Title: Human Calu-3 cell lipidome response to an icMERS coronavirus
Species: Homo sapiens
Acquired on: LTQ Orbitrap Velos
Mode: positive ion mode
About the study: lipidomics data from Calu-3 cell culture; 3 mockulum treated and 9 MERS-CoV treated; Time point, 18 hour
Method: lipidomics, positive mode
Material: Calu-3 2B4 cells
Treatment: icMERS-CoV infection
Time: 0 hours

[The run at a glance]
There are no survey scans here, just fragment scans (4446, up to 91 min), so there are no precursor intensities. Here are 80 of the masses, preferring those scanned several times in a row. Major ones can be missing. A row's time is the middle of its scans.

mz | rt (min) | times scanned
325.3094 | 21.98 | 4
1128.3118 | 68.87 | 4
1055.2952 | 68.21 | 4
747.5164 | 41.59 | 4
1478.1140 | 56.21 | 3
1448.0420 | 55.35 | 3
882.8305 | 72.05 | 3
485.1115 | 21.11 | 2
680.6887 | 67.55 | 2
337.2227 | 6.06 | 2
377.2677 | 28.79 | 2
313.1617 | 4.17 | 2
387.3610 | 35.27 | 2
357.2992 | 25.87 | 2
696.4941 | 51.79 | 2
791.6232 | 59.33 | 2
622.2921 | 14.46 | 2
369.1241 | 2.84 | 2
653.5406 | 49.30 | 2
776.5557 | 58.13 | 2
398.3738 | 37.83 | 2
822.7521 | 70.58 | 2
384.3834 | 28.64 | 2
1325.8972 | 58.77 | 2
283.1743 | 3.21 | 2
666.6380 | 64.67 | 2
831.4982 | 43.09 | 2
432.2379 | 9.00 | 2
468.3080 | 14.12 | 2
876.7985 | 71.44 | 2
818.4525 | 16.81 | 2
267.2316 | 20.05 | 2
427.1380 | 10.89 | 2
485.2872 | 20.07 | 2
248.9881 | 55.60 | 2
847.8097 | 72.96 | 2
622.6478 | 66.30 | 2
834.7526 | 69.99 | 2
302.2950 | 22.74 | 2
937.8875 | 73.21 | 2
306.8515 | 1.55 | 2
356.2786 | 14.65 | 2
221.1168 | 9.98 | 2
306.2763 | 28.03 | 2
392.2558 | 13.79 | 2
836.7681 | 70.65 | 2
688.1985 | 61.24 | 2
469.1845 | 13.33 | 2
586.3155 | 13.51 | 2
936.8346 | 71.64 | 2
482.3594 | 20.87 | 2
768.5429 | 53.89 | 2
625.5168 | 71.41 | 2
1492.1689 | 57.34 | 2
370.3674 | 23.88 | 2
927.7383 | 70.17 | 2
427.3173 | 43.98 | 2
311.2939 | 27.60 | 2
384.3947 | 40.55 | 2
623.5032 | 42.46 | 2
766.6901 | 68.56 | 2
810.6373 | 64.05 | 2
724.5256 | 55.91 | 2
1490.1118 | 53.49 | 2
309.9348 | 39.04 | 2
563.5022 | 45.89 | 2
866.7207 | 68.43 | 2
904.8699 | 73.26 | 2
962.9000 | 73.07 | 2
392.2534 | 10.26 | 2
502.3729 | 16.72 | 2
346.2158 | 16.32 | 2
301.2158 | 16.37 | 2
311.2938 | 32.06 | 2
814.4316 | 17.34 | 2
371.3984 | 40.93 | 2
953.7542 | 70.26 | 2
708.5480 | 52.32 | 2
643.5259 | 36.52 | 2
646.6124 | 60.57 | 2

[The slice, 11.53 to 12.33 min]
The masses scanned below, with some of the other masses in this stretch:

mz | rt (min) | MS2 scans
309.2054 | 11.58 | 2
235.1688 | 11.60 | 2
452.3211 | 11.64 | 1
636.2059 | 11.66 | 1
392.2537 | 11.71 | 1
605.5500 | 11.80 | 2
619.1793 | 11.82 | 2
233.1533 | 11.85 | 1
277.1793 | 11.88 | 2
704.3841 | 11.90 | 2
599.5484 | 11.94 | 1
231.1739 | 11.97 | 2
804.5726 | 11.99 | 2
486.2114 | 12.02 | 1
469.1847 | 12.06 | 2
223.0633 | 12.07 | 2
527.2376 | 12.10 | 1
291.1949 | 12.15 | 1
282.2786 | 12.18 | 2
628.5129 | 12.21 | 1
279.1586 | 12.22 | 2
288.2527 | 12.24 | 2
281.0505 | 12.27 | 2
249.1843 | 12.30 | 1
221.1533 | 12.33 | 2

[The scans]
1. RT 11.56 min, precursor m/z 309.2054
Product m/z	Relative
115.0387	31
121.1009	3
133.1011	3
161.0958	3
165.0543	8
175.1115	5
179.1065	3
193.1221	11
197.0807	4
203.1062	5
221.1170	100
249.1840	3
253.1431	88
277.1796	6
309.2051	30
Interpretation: The ion is C18H29O4+.
Assigned peaks:
- 309.2051: C18H29O4+ (precursor)
- 277.1796: C17H25O3+ (loss of CH4O)
- 253.1431: C14H21O4+ (loss of C4H8)
- 221.1170: C13H17O3+ (loss of C5H12O)
- 197.0807: C10H13O4+
- 193.1221: C12H17O2+
- 175.1115: C12H15O+
- 165.0543: C9H9O3+
- 115.0387: C5H7O3+

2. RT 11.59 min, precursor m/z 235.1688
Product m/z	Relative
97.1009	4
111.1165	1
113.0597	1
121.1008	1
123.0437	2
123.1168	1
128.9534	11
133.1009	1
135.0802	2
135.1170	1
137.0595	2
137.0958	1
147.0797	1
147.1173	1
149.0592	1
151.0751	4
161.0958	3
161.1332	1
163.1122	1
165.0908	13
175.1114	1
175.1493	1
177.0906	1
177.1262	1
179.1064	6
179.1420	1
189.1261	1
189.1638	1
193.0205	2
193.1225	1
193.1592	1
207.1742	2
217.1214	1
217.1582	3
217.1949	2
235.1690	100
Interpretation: Ion C15H23O2+, likely [M+H]+ of C15H22O2; structure open.
Assigned peaks:
- 235.1690: C15H23O2+ (precursor)
- 217.1582: C15H21O+ (loss of H2O)
- 207.1742: C14H23O+ (loss of CO)
- 193.1592: C13H21O+ (loss of C2H2O)
- 193.1225: C12H17O2+ (loss of C3H6)
- 189.1638: C14H21+ (loss of CH2O2)
- 189.1261: C13H17O+ (loss of C2H6O)
- 179.1420: C12H19O+ (loss of C3H4O)
- 179.1064: C11H15O2+ (loss of C4H8)
- 177.1262: C12H17O+ (loss of C3H6O)
- 177.0906: C11H13O2+ (loss of C4H10)
- 175.1114: C12H15O+ (loss of C3H8O)
- 165.0908: C10H13O2+ (loss of C5H10)
- 163.1122: C11H15O+ (loss of C4H8O)
- 161.0958: C11H13O+ (loss of C4H10O)
- 151.0751: C9H11O2+ (loss of C6H12)
- 149.0592: C9H9O2+ (loss of C6H14)
- 147.1173: C11H15+ (loss of C4H8O2)
- 147.0797: C10H11O+ (loss of C5H12O)
- 137.0958: C9H13O+ (loss of C6H10O)
- 137.0595: C8H9O2+ (loss of C7H14)
- 135.1170: C10H15+
- 135.0802: C9H11O+
- 133.1009: C10H13+
- 123.1168: C9H15+
- 123.0437: C7H7O2+
- 121.1008: C9H13+
- 113.0597: C6H9O2+
- 111.1165: C8H15+
- 97.1009: C7H13+

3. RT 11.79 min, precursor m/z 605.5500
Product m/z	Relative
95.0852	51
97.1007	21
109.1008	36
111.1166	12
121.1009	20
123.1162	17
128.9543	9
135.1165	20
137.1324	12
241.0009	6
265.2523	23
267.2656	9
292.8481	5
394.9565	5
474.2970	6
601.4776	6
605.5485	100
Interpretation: Ion C39H73O4+, likely [M+H-H2O]+ of C39H74O5; structure open. Likely class: Glycerolipids.
Assigned peaks:
- 605.5485: C39H73O4+ (precursor)
- 265.2523: C18H33O+
- 137.1324: C10H17+
- 135.1165: C10H15+
- 123.1162: C9H15+
- 121.1009: C9H13+
- 111.1166: C8H15+
- 109.1008: C8H13+
- 97.1007: C7H13+
- 95.0852: C7H11+

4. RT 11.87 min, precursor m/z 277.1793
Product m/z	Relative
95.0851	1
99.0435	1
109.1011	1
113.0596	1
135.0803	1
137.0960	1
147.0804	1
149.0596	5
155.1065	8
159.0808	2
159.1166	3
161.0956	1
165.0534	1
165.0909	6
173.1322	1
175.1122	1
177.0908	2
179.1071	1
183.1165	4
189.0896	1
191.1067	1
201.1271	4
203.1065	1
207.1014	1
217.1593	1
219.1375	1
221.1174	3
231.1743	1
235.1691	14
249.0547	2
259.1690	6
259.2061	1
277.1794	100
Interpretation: The ion is C17H25O3+.
Assigned peaks:
- 277.1794: C17H25O3+ (precursor)
- 259.1690: C17H23O2+ (loss of H2O)
- 235.1691: C15H23O2+ (loss of C2H2O)
- 231.1743: C16H23O+ (loss of CH2O2)
- 221.1174: C13H17O3+ (loss of C4H8)
- 217.1593: C15H21O+ (loss of C2H4O2)
- 203.1065: C13H15O2+ (loss of C4H10O)
- 201.1271: C14H17O+ (loss of C3H8O2)
- 183.1165: C14H15+
- 179.1071: C11H15O2+ (loss of C6H10O)
- 177.0908: C11H13O2+
- 175.1122: C12H15O+
- 173.1322: C13H17+
- 165.0909: C10H13O2+
- 165.0534: C9H9O3+
- 161.0956: C11H13O+
- 159.1166: C12H15+
- 159.0808: C11H11O+
- 155.1065: C9H15O2+
- 149.0596: C9H9O2+
- 147.0804: C10H11O+
- 137.0960: C9H13O+
- 135.0803: C9H11O+
- 113.0596: C6H9O2+
- 109.1011: C8H13+
- 99.0435: C5H7O2+
- 95.0851: C7H11+

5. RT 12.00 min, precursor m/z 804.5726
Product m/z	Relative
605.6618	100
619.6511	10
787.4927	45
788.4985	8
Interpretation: The ion is C43H83NO10P+. A better scan would help confirm this. Some main peaks are unassigned, so the spectrum may be mixed.

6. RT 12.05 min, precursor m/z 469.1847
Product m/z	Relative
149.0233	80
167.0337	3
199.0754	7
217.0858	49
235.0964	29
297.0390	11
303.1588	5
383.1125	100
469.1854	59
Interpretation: Best ion formula, uncertain: C26H29O8+.
Assigned peaks:
- 469.1854: C26H29O8+ (precursor)
- 383.1125: C21H19O7+ (loss of C5H10O)
- 303.1588: C18H23O4+
- 297.0390: C16H9O6+
- 235.0964: C13H15O4+
- 217.0858: C13H13O3+
- 199.0754: C13H11O2+
- 149.0233: C8H5O3+

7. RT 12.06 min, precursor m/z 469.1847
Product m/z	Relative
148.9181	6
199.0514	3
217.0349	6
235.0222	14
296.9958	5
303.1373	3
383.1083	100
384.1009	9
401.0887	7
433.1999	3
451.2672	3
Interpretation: Best ion formula, uncertain: C26H29O8+. This ion alone may not settle the call. Some main peaks are unassigned, so the spectrum may be mixed.

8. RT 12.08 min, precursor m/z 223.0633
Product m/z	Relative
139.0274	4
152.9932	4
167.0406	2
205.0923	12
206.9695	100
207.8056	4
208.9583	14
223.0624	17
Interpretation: Reads as siloxane background ion. A better scan would help confirm this.

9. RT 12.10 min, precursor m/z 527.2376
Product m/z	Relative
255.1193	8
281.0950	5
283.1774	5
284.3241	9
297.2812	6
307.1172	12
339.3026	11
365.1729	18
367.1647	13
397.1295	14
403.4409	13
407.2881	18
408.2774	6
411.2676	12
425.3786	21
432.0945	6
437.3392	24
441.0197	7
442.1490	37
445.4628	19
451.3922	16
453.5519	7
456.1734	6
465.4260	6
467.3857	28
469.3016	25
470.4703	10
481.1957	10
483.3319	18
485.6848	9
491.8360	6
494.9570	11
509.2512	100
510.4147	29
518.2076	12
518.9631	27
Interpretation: Best ion formula, uncertain: C28H35N2O8+. This ion alone may not settle the call. Some main peaks are unassigned, so the spectrum may be mixed.

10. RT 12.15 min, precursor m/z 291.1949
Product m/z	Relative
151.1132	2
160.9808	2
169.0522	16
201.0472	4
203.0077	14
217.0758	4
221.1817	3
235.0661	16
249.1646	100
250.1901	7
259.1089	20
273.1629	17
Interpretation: The ion is C18H27O3+. A better scan would help confirm this. Some main peaks are unassigned, so the spectrum may be mixed.

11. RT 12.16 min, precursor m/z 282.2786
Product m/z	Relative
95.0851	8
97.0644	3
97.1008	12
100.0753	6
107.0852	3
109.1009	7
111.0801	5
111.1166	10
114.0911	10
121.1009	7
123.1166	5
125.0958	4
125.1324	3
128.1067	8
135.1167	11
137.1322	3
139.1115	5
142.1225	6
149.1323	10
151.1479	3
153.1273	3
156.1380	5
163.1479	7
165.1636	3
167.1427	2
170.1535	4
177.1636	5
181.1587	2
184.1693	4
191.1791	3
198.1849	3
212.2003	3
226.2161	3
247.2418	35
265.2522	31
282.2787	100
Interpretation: FA 18:1 amide, C18H35NO, [M+H]+ (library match).
Assigned peaks:
- 282.2787: C18H36NO+ (precursor)
- 265.2522: C18H33O+ (loss of NH3)
- 247.2418: C18H31+ (loss of H2O + NH3)
- 226.2161: C14H28NO+ (loss of C4H8)
- 212.2003: C13H26NO+ (loss of C5H10)
- 198.1849: C12H24NO+ (loss of C6H12)
- 184.1693: C11H22NO+ (loss of C7H14)
- 181.1587: C12H21O+
- 170.1535: C10H20NO+
- 167.1427: C11H19O+
- 165.1636: C12H21+
- 156.1380: C9H18NO+
- 153.1273: C10H17O+
- 151.1479: C11H19+
- 149.1323: C11H17+
- 142.1225: C8H16NO+
- 139.1115: C9H15O+
- 137.1322: C10H17+
- 135.1167: C10H15+
- 128.1067: C7H14NO+
- 125.1324: C9H17+
- 125.0958: C8H13O+
- 123.1166: C9H15+
- 121.1009: C9H13+
- 114.0911: C6H12NO+
- 111.1166: C8H15+
- 111.0801: C7H11O+
- 109.1009: C8H13+
- 107.0852: C8H11+
- 100.0753: C5H10NO+
- 97.1008: C7H13+
- 97.0644: C6H9O+
- 95.0851: C7H11+

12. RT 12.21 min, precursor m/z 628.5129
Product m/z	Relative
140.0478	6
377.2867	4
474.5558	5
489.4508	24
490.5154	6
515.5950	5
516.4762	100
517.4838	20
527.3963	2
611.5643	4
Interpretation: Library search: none. Formula candidates: C36H70NO7+, score 0.55. If C36H70NO7+: assigned product ions: 516.4762 C34H62NO2+, 489.4508 C29H61O5+.

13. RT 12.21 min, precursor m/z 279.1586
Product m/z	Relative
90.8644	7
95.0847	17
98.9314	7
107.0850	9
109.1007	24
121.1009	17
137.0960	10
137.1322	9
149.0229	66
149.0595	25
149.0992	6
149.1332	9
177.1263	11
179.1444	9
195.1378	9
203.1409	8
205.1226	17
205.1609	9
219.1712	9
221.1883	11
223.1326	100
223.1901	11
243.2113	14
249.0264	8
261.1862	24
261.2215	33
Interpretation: Ion C16H23O4+, likely [M+H]+ of C16H22O4; structure open.
Assigned peaks:
- 223.1326: C13H19O3+ (loss of C3H4O)
- 205.1226: C13H17O2+ (loss of C3H6O2)
- 195.1378: C12H19O2+ (loss of C4H4O2)
- 177.1263: C12H17O+
- 149.1332: C11H17+
- 149.0595: C9H9O2+
- 149.0229: C8H5O3+
- 137.1322: C10H17+
- 137.0960: C9H13O+
- 121.1009: C9H13+
- 109.1007: C8H13+
- 107.0850: C8H11+
- 95.0847: C7H11+
Structure candidates for C16H22O4 [M+H]+, most likely first:
- Dibutyl phthalate, CCCCOC(=O)c1ccccc1C(=O)OCCCC, p=0.19
- Diisobutyl phthalate, CC(C)COC(=O)c1ccccc1C(=O)OCC(C)C, p=0.12
- something else, p=0.69

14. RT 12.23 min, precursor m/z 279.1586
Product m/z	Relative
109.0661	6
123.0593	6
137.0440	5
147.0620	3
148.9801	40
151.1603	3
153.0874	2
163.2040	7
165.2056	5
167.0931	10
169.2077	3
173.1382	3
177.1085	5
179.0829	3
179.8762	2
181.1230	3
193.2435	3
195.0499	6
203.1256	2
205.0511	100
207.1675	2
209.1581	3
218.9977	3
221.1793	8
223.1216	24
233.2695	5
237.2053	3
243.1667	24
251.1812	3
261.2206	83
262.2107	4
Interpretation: The ion is C16H23O4+. A better scan would help confirm this. Some main peaks are unassigned, so the spectrum may be mixed.

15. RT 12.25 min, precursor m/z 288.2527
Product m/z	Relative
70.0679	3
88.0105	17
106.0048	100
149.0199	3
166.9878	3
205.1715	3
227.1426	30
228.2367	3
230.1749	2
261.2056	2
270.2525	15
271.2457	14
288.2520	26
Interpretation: Best ion formula, uncertain: C16H34NO3+. A better scan would help confirm this.

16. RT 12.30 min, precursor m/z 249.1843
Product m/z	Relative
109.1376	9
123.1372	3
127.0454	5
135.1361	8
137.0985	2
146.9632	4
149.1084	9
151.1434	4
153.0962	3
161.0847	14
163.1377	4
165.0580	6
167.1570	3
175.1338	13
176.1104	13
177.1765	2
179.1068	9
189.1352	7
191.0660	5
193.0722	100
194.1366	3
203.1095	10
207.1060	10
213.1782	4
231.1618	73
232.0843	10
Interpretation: Best ion formula, uncertain: C16H25O2+. This ion alone may not settle the call. Some main peaks are unassigned, so the spectrum may be mixed.

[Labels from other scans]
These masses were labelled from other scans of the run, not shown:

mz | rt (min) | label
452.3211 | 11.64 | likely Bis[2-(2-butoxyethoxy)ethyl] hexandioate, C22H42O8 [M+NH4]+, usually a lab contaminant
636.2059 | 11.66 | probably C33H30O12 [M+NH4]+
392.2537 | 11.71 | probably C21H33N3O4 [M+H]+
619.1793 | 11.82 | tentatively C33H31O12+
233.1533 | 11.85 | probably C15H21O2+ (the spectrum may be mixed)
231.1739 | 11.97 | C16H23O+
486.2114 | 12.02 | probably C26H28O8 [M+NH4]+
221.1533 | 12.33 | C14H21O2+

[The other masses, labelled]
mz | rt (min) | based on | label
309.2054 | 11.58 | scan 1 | C18H29O4+
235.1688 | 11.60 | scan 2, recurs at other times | probably C15H22O2 [M+H]+ (perhaps background, or a peak's tail)
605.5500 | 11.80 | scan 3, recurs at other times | probably C39H74O5 [M+H-H2O]+ (perhaps background, or a peak's tail)
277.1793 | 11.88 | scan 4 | C17H25O3+
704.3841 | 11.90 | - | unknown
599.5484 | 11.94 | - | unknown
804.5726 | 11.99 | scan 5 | probably C43H83NO10P+ (the spectrum may be mixed)
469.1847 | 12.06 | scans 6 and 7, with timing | probably [M+H]+ of the molecule that gives 486.2114 (C26H28O8)
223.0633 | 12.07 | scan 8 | probably a siloxane background ion
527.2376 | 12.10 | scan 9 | tentatively C28H35N2O8+ (the spectrum may be mixed)
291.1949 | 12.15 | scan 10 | probably C18H27O3+ (the spectrum may be mixed)
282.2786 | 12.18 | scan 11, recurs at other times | putatively FA 18:1 amide, C18H35NO [M+H]+, usually a lab contaminant (perhaps background, or a peak's tail)
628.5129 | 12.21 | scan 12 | unknown
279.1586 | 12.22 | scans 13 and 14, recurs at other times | probably C16H22O4 [M+H]+ (perhaps background, or a peak's tail)
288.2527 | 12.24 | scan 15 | tentatively C16H34NO3+
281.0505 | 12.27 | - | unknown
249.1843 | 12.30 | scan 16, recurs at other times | tentatively C16H25O2+ (the spectrum may be mixed) (perhaps background, or a peak's tail)

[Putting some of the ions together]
- At 12.02 min, 2 masses probably come from one molecule, C26H28O8: 486.2114 [M+NH4]+ and 469.1847 [M+H]+.